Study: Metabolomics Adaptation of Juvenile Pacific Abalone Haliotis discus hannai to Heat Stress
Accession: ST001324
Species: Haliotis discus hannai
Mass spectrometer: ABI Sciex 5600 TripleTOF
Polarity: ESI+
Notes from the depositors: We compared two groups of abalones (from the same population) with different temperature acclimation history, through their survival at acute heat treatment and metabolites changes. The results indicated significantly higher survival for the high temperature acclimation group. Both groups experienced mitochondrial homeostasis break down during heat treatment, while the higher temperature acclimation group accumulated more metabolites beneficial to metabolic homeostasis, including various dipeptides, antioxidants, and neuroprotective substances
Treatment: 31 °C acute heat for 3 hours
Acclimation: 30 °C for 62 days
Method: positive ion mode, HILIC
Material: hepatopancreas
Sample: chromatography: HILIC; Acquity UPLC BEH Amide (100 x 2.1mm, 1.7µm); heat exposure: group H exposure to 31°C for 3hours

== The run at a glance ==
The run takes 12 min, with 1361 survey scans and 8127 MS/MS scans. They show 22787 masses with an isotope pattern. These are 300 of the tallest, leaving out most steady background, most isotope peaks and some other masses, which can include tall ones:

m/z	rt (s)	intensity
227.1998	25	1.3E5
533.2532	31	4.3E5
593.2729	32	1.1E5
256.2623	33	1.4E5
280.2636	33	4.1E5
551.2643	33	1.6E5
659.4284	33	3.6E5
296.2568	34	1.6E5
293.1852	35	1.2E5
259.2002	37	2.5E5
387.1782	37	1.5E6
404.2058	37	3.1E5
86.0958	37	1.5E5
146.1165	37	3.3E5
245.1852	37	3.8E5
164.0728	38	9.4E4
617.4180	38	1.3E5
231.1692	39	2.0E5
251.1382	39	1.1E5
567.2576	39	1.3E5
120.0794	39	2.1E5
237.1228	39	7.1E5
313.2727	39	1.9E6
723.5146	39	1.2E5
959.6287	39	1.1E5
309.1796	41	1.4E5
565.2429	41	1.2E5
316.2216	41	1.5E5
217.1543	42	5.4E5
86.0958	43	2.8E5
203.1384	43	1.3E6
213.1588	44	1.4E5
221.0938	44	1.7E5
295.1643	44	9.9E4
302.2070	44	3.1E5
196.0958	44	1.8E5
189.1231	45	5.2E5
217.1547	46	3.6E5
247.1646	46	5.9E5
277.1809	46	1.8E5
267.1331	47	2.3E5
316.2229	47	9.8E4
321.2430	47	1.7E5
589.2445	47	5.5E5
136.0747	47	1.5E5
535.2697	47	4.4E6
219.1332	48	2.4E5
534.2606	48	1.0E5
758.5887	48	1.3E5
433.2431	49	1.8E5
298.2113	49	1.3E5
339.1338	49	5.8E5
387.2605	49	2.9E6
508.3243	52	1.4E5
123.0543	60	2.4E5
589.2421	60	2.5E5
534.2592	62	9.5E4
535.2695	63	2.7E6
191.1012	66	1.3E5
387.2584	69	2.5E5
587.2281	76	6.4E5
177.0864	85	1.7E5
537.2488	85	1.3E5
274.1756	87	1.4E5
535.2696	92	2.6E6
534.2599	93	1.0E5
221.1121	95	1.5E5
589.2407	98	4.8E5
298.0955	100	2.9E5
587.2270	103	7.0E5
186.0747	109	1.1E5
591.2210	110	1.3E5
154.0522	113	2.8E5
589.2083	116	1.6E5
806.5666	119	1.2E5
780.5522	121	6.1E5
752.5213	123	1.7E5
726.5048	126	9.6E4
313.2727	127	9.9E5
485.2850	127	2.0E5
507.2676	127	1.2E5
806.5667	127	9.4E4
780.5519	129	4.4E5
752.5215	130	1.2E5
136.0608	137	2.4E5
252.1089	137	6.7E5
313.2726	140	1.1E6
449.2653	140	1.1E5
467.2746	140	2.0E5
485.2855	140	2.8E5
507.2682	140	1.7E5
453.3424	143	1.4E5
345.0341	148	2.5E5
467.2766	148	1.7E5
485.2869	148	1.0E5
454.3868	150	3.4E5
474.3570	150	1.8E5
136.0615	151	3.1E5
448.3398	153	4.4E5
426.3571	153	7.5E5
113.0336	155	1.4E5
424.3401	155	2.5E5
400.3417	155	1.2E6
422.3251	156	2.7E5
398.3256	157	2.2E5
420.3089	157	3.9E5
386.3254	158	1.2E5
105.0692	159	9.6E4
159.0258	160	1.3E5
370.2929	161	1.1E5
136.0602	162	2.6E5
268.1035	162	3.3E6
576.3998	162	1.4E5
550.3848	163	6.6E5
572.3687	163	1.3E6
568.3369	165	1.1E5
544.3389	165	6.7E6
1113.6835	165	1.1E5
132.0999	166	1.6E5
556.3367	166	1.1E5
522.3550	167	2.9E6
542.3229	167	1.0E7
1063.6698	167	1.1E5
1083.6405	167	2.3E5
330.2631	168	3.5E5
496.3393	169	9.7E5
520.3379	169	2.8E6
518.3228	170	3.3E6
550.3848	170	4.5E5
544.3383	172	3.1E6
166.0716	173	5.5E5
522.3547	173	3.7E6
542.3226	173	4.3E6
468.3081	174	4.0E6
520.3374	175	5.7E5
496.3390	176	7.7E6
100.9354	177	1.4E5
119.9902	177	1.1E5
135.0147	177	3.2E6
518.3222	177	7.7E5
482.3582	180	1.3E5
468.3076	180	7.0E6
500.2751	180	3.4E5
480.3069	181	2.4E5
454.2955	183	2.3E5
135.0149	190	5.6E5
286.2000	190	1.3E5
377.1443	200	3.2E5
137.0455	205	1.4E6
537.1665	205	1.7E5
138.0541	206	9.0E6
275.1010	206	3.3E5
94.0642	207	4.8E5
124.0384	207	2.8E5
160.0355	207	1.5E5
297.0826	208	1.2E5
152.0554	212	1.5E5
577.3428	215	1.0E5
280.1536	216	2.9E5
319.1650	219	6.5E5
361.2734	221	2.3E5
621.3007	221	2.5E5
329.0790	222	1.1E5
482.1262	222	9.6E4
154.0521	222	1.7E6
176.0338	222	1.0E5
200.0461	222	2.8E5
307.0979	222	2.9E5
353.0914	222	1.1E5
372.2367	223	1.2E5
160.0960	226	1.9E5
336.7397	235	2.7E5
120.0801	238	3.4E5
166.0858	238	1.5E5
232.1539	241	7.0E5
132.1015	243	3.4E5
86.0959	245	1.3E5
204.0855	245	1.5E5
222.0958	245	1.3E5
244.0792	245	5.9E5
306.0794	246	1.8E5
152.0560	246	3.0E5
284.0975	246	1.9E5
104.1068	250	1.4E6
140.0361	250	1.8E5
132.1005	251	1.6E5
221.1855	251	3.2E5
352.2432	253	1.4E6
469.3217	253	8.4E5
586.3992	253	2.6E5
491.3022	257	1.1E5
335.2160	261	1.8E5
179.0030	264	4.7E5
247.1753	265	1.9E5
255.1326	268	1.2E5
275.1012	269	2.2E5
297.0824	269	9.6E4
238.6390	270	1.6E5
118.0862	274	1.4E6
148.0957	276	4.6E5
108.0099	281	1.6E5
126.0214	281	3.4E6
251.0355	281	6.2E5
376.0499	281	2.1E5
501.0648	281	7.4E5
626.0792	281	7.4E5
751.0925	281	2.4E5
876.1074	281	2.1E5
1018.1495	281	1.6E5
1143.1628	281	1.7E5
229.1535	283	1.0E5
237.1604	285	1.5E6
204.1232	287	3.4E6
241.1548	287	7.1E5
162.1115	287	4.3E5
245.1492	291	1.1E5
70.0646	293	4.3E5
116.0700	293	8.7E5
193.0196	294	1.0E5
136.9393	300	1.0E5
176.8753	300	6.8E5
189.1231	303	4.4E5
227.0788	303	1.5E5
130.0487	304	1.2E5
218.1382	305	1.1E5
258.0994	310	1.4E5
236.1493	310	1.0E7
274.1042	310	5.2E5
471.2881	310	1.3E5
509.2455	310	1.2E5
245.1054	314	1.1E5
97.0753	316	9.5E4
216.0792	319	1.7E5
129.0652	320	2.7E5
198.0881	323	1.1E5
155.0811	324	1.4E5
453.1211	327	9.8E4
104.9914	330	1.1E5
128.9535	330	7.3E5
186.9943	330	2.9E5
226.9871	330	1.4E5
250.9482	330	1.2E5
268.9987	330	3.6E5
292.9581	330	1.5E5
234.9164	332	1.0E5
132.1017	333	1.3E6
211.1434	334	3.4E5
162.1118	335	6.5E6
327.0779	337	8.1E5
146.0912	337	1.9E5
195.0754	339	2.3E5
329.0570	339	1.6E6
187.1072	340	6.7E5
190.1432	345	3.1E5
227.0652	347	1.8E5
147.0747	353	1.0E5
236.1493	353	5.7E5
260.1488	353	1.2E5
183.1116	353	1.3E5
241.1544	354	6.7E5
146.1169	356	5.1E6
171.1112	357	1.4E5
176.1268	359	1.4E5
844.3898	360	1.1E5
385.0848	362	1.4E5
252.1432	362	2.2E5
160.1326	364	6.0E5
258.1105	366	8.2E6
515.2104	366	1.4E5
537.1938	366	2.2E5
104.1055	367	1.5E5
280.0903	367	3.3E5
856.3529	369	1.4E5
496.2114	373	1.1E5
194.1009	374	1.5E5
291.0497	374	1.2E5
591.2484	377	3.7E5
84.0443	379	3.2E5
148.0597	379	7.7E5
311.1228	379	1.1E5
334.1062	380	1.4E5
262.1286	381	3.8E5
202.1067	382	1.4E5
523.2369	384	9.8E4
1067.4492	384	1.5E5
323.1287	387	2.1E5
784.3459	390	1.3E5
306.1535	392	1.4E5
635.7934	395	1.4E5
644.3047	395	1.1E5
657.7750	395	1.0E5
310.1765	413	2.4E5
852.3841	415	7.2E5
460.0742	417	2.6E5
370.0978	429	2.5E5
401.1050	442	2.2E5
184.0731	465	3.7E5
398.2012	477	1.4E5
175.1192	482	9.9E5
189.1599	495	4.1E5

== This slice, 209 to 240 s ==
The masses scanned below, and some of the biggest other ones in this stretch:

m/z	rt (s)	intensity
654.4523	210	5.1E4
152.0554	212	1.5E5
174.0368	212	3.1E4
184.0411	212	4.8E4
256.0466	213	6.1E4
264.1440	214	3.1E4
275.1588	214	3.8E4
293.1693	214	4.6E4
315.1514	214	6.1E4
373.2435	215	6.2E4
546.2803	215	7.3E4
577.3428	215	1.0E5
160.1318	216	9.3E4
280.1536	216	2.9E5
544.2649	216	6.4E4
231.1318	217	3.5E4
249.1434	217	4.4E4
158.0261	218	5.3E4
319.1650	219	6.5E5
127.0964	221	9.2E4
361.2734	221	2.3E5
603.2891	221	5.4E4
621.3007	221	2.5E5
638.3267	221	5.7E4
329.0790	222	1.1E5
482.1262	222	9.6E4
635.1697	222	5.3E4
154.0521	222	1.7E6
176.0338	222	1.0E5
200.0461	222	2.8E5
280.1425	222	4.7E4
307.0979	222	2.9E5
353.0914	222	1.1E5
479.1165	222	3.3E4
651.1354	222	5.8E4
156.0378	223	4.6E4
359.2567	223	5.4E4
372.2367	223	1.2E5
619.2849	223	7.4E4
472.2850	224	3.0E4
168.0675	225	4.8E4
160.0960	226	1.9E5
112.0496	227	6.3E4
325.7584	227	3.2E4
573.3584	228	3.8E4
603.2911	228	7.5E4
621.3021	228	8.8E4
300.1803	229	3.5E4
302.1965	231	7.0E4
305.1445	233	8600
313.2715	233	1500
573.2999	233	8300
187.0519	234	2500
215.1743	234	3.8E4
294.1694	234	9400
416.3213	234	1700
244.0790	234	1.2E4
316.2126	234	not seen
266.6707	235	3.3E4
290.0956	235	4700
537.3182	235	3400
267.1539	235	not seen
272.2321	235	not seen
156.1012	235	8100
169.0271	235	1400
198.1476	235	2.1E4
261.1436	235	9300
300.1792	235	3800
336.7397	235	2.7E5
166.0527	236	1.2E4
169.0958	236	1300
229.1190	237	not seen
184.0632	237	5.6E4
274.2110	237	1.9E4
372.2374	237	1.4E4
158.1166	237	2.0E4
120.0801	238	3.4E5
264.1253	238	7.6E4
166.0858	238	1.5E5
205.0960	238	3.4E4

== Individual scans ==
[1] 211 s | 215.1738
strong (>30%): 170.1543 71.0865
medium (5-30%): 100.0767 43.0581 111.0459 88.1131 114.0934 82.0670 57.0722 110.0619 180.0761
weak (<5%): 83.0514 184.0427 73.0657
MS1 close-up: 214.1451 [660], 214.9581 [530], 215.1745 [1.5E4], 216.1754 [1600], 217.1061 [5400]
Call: C11H23N2O2+; most likely C11H22N2O2 as [M+H]+. No structure assigned. Class: Fatty Acyls.
Annotated peaks: m/z 170.1543 C10H20NO+ (loss of CH3NO); m/z 114.0934 C6H12NO+; m/z 111.0459 C6H7O2+; m/z 110.0619 C6H8NO+; m/z 100.0767 C5H10NO+; m/z 88.1131 C5H14N+; m/z 83.0514 C5H7O+; m/z 82.0670 C5H8N+; m/z 71.0865 C5H11+
Chance of each structure for C11H22N2O2 [M+H]+: N'-pentylhexanediamide, CCCCCNC(=O)CCCCC(N)=O: 0.20; CCC(C)CNC(=O)CCCCC(N)=O (in silico): 0.07; N'-(3-methylbutyl)hexanediamide, CC(C)CCNC(=O)CCCCC(N)=O: 0.04; none of these: 0.69

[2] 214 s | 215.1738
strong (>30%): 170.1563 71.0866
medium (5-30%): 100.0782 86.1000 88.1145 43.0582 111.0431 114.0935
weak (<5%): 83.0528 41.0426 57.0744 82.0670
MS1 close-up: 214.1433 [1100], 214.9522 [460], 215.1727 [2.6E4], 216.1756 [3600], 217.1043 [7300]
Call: Tentatively N'-pentylhexanediamide, CCCCCNC(=O)CCCCC(N)=O (C11H22N2O2, [M+H]+). This scan alone may not settle the call.
Annotated peaks: m/z 170.1563 C10H20NO+ (loss of CH3NO); m/z 114.0935 C6H12NO+; m/z 71.0866 C5H11+
Chance of each structure for C11H22N2O2 [M+H]+: N'-pentylhexanediamide, CCCCCNC(=O)CCCCC(N)=O: 0.70; none of these: 0.30

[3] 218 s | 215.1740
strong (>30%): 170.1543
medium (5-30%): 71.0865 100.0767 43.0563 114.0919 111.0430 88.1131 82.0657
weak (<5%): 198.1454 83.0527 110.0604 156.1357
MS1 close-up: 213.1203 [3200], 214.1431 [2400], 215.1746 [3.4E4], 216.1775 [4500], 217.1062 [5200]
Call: [M+H]+ of C11H22N2O2; a weak lead is N'-pentylhexanediamide, CCCCCNC(=O)CCCCC(N)=O or something close to it. Class: Fatty Acyls.
Annotated peaks: m/z 170.1543 C10H20NO+ (loss of CH3NO); m/z 114.0919 C6H12NO+; m/z 110.0604 C6H8NO+; m/z 100.0767 C5H10NO+; m/z 88.1131 C5H14N+; m/z 82.0657 C5H8N+; m/z 71.0865 C5H11+
Chance of each structure for C11H22N2O2 [M+H]+: N'-pentylhexanediamide, CCCCCNC(=O)CCCCC(N)=O: 0.44; none of these: 0.56

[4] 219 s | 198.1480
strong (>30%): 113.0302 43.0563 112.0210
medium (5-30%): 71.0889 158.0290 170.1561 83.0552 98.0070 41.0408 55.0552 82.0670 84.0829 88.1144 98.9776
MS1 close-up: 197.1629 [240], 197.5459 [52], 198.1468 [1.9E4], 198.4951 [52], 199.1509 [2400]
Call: Ion formula probably C11H20NO2+. Some main peaks are unassigned, so the spectrum may be mixed.

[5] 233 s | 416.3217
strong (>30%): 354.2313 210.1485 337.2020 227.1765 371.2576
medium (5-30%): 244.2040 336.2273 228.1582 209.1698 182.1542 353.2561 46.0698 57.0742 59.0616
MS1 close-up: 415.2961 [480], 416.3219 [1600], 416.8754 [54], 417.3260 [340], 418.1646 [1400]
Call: Fragments with one fitting formula: 59.0616 C2H7N2+.

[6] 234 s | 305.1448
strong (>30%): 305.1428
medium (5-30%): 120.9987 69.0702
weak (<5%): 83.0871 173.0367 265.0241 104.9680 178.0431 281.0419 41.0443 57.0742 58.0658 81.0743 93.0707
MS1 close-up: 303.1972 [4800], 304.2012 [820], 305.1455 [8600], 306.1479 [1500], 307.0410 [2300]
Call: Fragments with one fitting formula: 93.0707 C7H9+, 83.0871 C6H11+, 69.0702 C5H9+, 58.0658 C3H8N+.

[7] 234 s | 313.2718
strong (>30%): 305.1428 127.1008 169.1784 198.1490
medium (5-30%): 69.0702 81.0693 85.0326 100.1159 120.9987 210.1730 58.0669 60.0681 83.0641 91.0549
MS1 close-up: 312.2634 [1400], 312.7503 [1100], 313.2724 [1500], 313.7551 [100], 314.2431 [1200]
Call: Ion formula probably C19H37O3+. May be an in-source fragment. Some main peaks are unassigned, so the spectrum may be mixed.

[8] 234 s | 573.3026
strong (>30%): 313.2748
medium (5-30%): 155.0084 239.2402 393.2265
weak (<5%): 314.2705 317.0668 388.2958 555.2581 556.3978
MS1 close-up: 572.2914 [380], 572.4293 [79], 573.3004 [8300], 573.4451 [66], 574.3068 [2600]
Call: Tentatively the lipid LPI 16:0 (C25H49O12P, [M+H]+).
Annotated peaks: m/z 393.2265 C22H33O6+; m/z 317.0668 C9H18O10P+; m/z 313.2748 C19H37O3+; m/z 239.2402 C16H31O+

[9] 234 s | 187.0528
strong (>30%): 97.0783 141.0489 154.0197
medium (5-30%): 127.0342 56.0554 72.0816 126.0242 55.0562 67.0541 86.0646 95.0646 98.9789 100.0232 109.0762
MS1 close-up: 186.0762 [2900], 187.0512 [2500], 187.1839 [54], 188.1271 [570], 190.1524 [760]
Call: Ion formula probably C7H11N2O2S+.
Annotated peaks: m/z 141.0489 C6H9N2S+ (loss of CH2O2); m/z 127.0342 C5H7N2S+ (loss of C2H4O2); m/z 109.0762 C6H9N2+ (loss of CH2O2S); m/z 100.0232 C4H6NS+ (loss of C3H5NO2); m/z 97.0783 C5H9N2+ (loss of C2H2O2S); m/z 72.0816 C4H10N+; m/z 67.0541 C5H7+; m/z 55.0562 C4H7+

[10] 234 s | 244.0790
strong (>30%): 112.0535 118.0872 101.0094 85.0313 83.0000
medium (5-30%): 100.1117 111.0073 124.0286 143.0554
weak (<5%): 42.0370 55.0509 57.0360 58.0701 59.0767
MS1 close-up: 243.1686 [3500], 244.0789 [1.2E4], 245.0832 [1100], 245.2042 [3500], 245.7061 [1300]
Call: C8H15NNaO6+; most likely C8H15NO6 as [M+Na]+. No structure assigned. Class: Organooxygen compounds. Another ion of the same compound would help confirm this.
Annotated peaks: m/z 118.0872 C5H12NO2+

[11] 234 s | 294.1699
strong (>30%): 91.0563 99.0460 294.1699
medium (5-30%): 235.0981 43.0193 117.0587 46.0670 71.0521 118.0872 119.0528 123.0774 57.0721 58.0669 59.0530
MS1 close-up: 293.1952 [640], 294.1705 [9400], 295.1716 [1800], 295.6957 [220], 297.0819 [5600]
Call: Ion formula probably C16H24NO4+.
Annotated peaks: m/z 294.1699 C16H24NO4+ (precursor); m/z 235.0981 C13H15O4+ (loss of C3H9N); m/z 118.0872 C5H12NO2+; m/z 99.0460 C5H7O2+; m/z 91.0563 C7H7+; m/z 58.0669 C3H8N+; m/z 46.0670 C2H8N+; m/z 43.0193 C2H3O+

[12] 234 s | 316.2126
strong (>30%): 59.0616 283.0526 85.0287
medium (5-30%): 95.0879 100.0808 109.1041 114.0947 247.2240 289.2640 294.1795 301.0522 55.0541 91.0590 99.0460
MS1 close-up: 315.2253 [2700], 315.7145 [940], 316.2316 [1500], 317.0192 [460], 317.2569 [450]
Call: Ion formula probably C16H30NO5+. This scan alone may not settle the call. Some main peaks are unassigned, so the spectrum may be mixed.

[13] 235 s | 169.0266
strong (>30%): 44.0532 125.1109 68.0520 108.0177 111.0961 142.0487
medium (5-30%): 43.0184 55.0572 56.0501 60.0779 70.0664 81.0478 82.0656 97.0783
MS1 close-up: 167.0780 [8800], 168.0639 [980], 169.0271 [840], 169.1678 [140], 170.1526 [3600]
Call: Fragments with one fitting formula: 43.0184 C2H3O+.

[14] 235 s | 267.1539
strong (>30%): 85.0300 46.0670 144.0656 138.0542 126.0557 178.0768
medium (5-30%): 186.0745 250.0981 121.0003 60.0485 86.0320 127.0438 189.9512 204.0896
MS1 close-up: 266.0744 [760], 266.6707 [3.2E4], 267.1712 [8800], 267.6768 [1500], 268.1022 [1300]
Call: Fragments with one fitting formula: 46.0670 C2H8N+. Ranked ion formulas (unconfirmed): C10H23N2O6+ 0.18.

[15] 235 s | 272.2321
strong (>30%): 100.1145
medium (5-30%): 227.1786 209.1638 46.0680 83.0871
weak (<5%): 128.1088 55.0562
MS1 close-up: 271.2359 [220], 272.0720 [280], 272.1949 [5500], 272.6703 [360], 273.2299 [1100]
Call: Neutral losses: C2H7N to 227.1786.

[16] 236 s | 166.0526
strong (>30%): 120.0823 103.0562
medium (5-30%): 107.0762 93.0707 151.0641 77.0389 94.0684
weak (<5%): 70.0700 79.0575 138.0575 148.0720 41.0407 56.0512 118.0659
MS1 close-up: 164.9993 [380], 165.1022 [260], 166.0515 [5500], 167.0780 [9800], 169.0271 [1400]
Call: Ion formula probably C5H12NO3S+. Some main peaks are unassigned, so the spectrum may be mixed.

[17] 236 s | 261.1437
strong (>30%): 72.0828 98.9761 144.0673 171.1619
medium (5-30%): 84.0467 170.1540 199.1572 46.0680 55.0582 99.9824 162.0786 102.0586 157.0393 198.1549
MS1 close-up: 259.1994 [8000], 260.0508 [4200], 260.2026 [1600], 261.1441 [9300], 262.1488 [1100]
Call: C11H21N2O5+; most likely C11H20N2O5 as [M+H]+. No structure assigned. Class: Carboxylic acids and derivatives.
Annotated peaks: m/z 170.1540 C10H20NO+ (loss of CHNO4); m/z 162.0786 C6H12NO4+ (loss of C5H9NO); m/z 144.0673 C6H10NO3+; m/z 72.0828 C4H10N+

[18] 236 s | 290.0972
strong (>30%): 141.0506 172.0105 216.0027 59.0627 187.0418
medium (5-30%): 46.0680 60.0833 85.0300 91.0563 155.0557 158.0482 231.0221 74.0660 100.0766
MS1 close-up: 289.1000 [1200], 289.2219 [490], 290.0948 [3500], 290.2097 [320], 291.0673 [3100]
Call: Fragments with one fitting formula: 85.0300 C4H5O2+.

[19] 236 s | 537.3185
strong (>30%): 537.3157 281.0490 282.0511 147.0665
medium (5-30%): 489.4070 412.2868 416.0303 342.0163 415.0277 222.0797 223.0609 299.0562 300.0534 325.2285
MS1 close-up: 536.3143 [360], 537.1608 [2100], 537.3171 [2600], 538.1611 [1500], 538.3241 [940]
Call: No confident match or formula.

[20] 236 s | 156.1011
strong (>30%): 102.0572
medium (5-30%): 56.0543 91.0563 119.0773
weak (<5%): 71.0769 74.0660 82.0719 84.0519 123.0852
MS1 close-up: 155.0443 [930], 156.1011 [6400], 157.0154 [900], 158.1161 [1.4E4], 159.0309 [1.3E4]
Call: The ion is C8H14NO2+.
Annotated peaks: m/z 102.0572 C4H8NO2+ (loss of C4H6); m/z 91.0563 C7H7+

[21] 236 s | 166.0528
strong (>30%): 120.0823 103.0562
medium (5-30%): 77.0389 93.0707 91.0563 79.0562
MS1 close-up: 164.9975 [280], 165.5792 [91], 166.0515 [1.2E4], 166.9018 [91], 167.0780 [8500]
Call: Ion formula probably C5H12NO3S+. Some main peaks are unassigned, so the spectrum may be mixed.

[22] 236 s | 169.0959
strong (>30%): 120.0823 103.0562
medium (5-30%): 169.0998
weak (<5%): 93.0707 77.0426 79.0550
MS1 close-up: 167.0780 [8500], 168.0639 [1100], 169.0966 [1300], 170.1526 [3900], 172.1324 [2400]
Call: Ion formula probably C8H13N2O2+. Some main peaks are unassigned, so the spectrum may be mixed.

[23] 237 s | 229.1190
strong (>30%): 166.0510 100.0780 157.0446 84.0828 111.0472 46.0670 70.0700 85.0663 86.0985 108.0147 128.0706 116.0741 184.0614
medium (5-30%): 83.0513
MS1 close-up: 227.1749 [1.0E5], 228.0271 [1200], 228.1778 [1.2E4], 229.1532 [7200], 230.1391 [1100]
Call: Neutral losses: C5H7NO3 to 100.0780. Fragments with one fitting formula: 100.0780 C5H10NO+, 86.0985 C5H12N+, 84.0828 C5H10N+, 83.0513 C5H7O+, 46.0670 C2H8N+.

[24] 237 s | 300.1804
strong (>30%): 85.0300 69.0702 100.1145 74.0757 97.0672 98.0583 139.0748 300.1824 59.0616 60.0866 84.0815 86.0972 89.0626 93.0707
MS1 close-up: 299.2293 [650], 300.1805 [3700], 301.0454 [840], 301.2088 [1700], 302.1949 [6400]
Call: The ion is C15H26NO5+. This scan alone may not settle the call.

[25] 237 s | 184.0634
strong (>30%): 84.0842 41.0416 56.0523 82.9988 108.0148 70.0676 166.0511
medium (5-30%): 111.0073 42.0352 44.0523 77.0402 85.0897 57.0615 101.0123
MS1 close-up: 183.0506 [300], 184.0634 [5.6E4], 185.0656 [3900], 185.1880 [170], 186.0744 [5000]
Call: Ion formula probably C5H14NO4S+. Another ion of the same compound would help confirm this. Some main peaks are unassigned, so the spectrum may be mixed.

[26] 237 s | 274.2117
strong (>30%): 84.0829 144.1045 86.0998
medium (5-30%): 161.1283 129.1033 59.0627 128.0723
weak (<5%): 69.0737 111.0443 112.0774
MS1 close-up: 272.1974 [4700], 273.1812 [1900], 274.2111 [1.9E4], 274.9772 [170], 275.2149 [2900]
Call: C13H28N3O3+; most likely C13H27N3O3 as [M+H]+. No structure assigned. Class: Carboxylic acids and derivatives.
Annotated peaks: m/z 161.1283 C7H17N2O2+; m/z 144.1045 C7H14NO2+; m/z 129.1033 C6H13N2O+; m/z 128.0723 C6H10NO2+; m/z 84.0829 C5H10N+

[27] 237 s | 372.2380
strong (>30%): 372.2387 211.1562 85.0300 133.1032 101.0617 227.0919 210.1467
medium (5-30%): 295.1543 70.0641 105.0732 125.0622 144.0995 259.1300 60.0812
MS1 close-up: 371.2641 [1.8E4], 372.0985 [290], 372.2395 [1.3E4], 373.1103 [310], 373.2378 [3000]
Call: Level 3: CAR 12:2;O2 | C19H33NO6 | [M+H]+.
Annotated peaks: m/z 372.2387 C19H34NO6+ (precursor); m/z 295.1543 C16H23O5+; m/z 227.0919 C11H15O5+; m/z 133.1032 C10H13+; m/z 125.0622 C7H9O2+; m/z 101.0617 C5H9O2+; m/z 85.0300 C4H5O2+; m/z 70.0641 C4H8N+; m/z 60.0812 C3H10N+

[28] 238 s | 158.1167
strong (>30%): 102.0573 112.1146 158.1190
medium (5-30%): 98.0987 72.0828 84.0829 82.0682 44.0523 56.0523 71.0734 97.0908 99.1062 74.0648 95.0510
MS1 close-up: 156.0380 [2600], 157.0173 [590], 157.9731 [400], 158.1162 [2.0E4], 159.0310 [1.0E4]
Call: C8H16NO2+; most likely C8H15NO2 as [M+H]+. No structure assigned. Class: Carboxylic acids and derivatives.
Annotated peaks: m/z 158.1190 C8H16NO2+ (precursor); m/z 102.0573 C4H8NO2+ (loss of C4H8); m/z 98.0987 C6H12N+ (loss of C2H4O2); m/z 95.0510 C6H7O+; m/z 84.0829 C5H10N+ (loss of C3H6O2); m/z 72.0828 C4H10N+ (loss of C4H6O2)
Chance of each structure for C8H15NO2 [M+H]+: 3-cyclopropyl-2-(dimethylamino)propanoic acid, CN(C)C(CC1CC1)C(=O)O: 0.10; none of these: 0.90

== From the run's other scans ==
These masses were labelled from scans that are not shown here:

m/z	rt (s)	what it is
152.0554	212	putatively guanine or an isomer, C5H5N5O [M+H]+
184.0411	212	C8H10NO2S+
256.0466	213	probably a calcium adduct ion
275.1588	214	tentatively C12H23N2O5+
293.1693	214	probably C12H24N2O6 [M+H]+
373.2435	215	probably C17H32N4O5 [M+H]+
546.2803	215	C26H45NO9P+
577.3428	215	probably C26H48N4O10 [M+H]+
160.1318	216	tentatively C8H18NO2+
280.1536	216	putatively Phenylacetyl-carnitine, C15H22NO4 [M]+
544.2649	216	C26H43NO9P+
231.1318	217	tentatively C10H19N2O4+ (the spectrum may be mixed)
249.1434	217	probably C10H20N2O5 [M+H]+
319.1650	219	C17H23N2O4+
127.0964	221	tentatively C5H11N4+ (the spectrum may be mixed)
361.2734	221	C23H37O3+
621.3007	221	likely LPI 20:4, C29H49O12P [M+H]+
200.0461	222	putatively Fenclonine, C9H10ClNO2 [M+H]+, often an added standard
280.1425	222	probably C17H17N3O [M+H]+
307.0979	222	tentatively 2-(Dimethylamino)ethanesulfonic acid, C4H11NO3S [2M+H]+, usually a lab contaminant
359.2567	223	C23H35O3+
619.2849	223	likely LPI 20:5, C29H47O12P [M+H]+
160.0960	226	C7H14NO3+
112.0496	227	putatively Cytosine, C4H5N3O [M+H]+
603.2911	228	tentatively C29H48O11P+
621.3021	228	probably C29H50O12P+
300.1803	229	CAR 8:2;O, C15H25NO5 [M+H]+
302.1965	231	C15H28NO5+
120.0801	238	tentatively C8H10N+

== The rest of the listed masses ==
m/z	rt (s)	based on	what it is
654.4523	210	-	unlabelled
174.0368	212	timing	probably [M+Na]+ of the molecule that gives 152.0554 (putatively guanine or an isomer)
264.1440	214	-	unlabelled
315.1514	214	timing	probably [M+Na]+ of the molecule that gives 293.1693 (C12H24N2O6)
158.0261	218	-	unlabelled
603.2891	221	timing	probably [M+H-H2O]+ of the molecule that gives 621.3007 (likely LPI 20:4)
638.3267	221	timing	probably [M+NH4]+ of the molecule that gives 621.3007 (likely LPI 20:4)
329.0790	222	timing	probably [2M+Na]+ of the molecule that gives 307.0979 (tentatively 2-(Dimethylamino)ethanesulfonic acid), usually a lab contaminant
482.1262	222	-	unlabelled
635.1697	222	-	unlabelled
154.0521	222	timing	probably [M+H]+ of the molecule that gives 307.0979 (tentatively 2-(Dimethylamino)ethanesulfonic acid), usually a lab contaminant
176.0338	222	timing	probably [M+Na]+ of the molecule that gives 307.0979 (tentatively 2-(Dimethylamino)ethanesulfonic acid), usually a lab contaminant
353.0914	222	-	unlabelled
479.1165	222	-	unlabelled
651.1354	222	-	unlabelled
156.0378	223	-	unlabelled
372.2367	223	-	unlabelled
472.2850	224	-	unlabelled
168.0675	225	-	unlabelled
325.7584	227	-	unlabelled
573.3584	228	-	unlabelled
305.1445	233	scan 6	unlabelled
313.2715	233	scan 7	tentatively C19H37O3+ (the spectrum may be mixed)
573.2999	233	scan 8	tentatively LPI 16:0, C25H49O12P [M+H]+
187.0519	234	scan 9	tentatively C7H11N2O2S+
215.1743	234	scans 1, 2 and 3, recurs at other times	tentatively N'-pentylhexanediamide, C11H22N2O2 [M+H]+ (perhaps background, or a peak's tail)
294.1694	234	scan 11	tentatively C16H24NO4+
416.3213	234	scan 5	unlabelled
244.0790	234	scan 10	probably C8H15NO6 [M+Na]+
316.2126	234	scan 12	tentatively C16H30NO5+ (the spectrum may be mixed) (not in the survey scan, so doubtful)
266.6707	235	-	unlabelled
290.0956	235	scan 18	unlabelled
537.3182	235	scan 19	unlabelled
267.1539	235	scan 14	unlabelled
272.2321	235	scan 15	unlabelled
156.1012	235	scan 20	C8H14NO2+
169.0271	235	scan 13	unlabelled
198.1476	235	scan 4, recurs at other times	tentatively C11H20NO2+ (the spectrum may be mixed) (perhaps background, or a peak's tail)
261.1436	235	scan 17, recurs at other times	probably C11H20N2O5 [M+H]+ (perhaps background, or a peak's tail)
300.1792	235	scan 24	probably C15H26NO5+
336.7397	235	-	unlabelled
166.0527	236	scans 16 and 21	tentatively C5H12NO3S+ (the spectrum may be mixed)
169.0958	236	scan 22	tentatively C8H13N2O2+ (the spectrum may be mixed)
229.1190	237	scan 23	unlabelled
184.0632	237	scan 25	tentatively C5H14NO4S+ (the spectrum may be mixed)
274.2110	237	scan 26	probably C13H27N3O3 [M+H]+
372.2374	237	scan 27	CAR 12:2;O2, C19H33NO6 [M+H]+
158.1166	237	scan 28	probably C8H15NO2 [M+H]+
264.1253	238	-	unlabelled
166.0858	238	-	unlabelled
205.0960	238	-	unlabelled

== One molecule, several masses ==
- At 212 s, 2 masses probably come from one molecule, putatively guanine or an isomer (C5H5N5O): 152.0554 [M+H]+ and 174.0368 [M+Na]+.
- At 214 s, 2 masses probably come from one molecule, C12H24N2O6: 293.1693 [M+H]+ and 315.1514 [M+Na]+.
- At 221 s, 3 masses probably come from one molecule, likely LPI 20:4 (C29H49O12P): 621.3007 [M+H]+, 638.3267 [M+NH4]+ and 603.2891 [M+H-H2O]+.
- At 222 s, 4 masses probably come from one molecule, tentatively 2-(Dimethylamino)ethanesulfonic acid (C4H11NO3S), usually a lab contaminant: 307.0979 [2M+H]+, 154.0521 [M+H]+, 176.0338 [M+Na]+ and 329.0790 [2M+Na]+.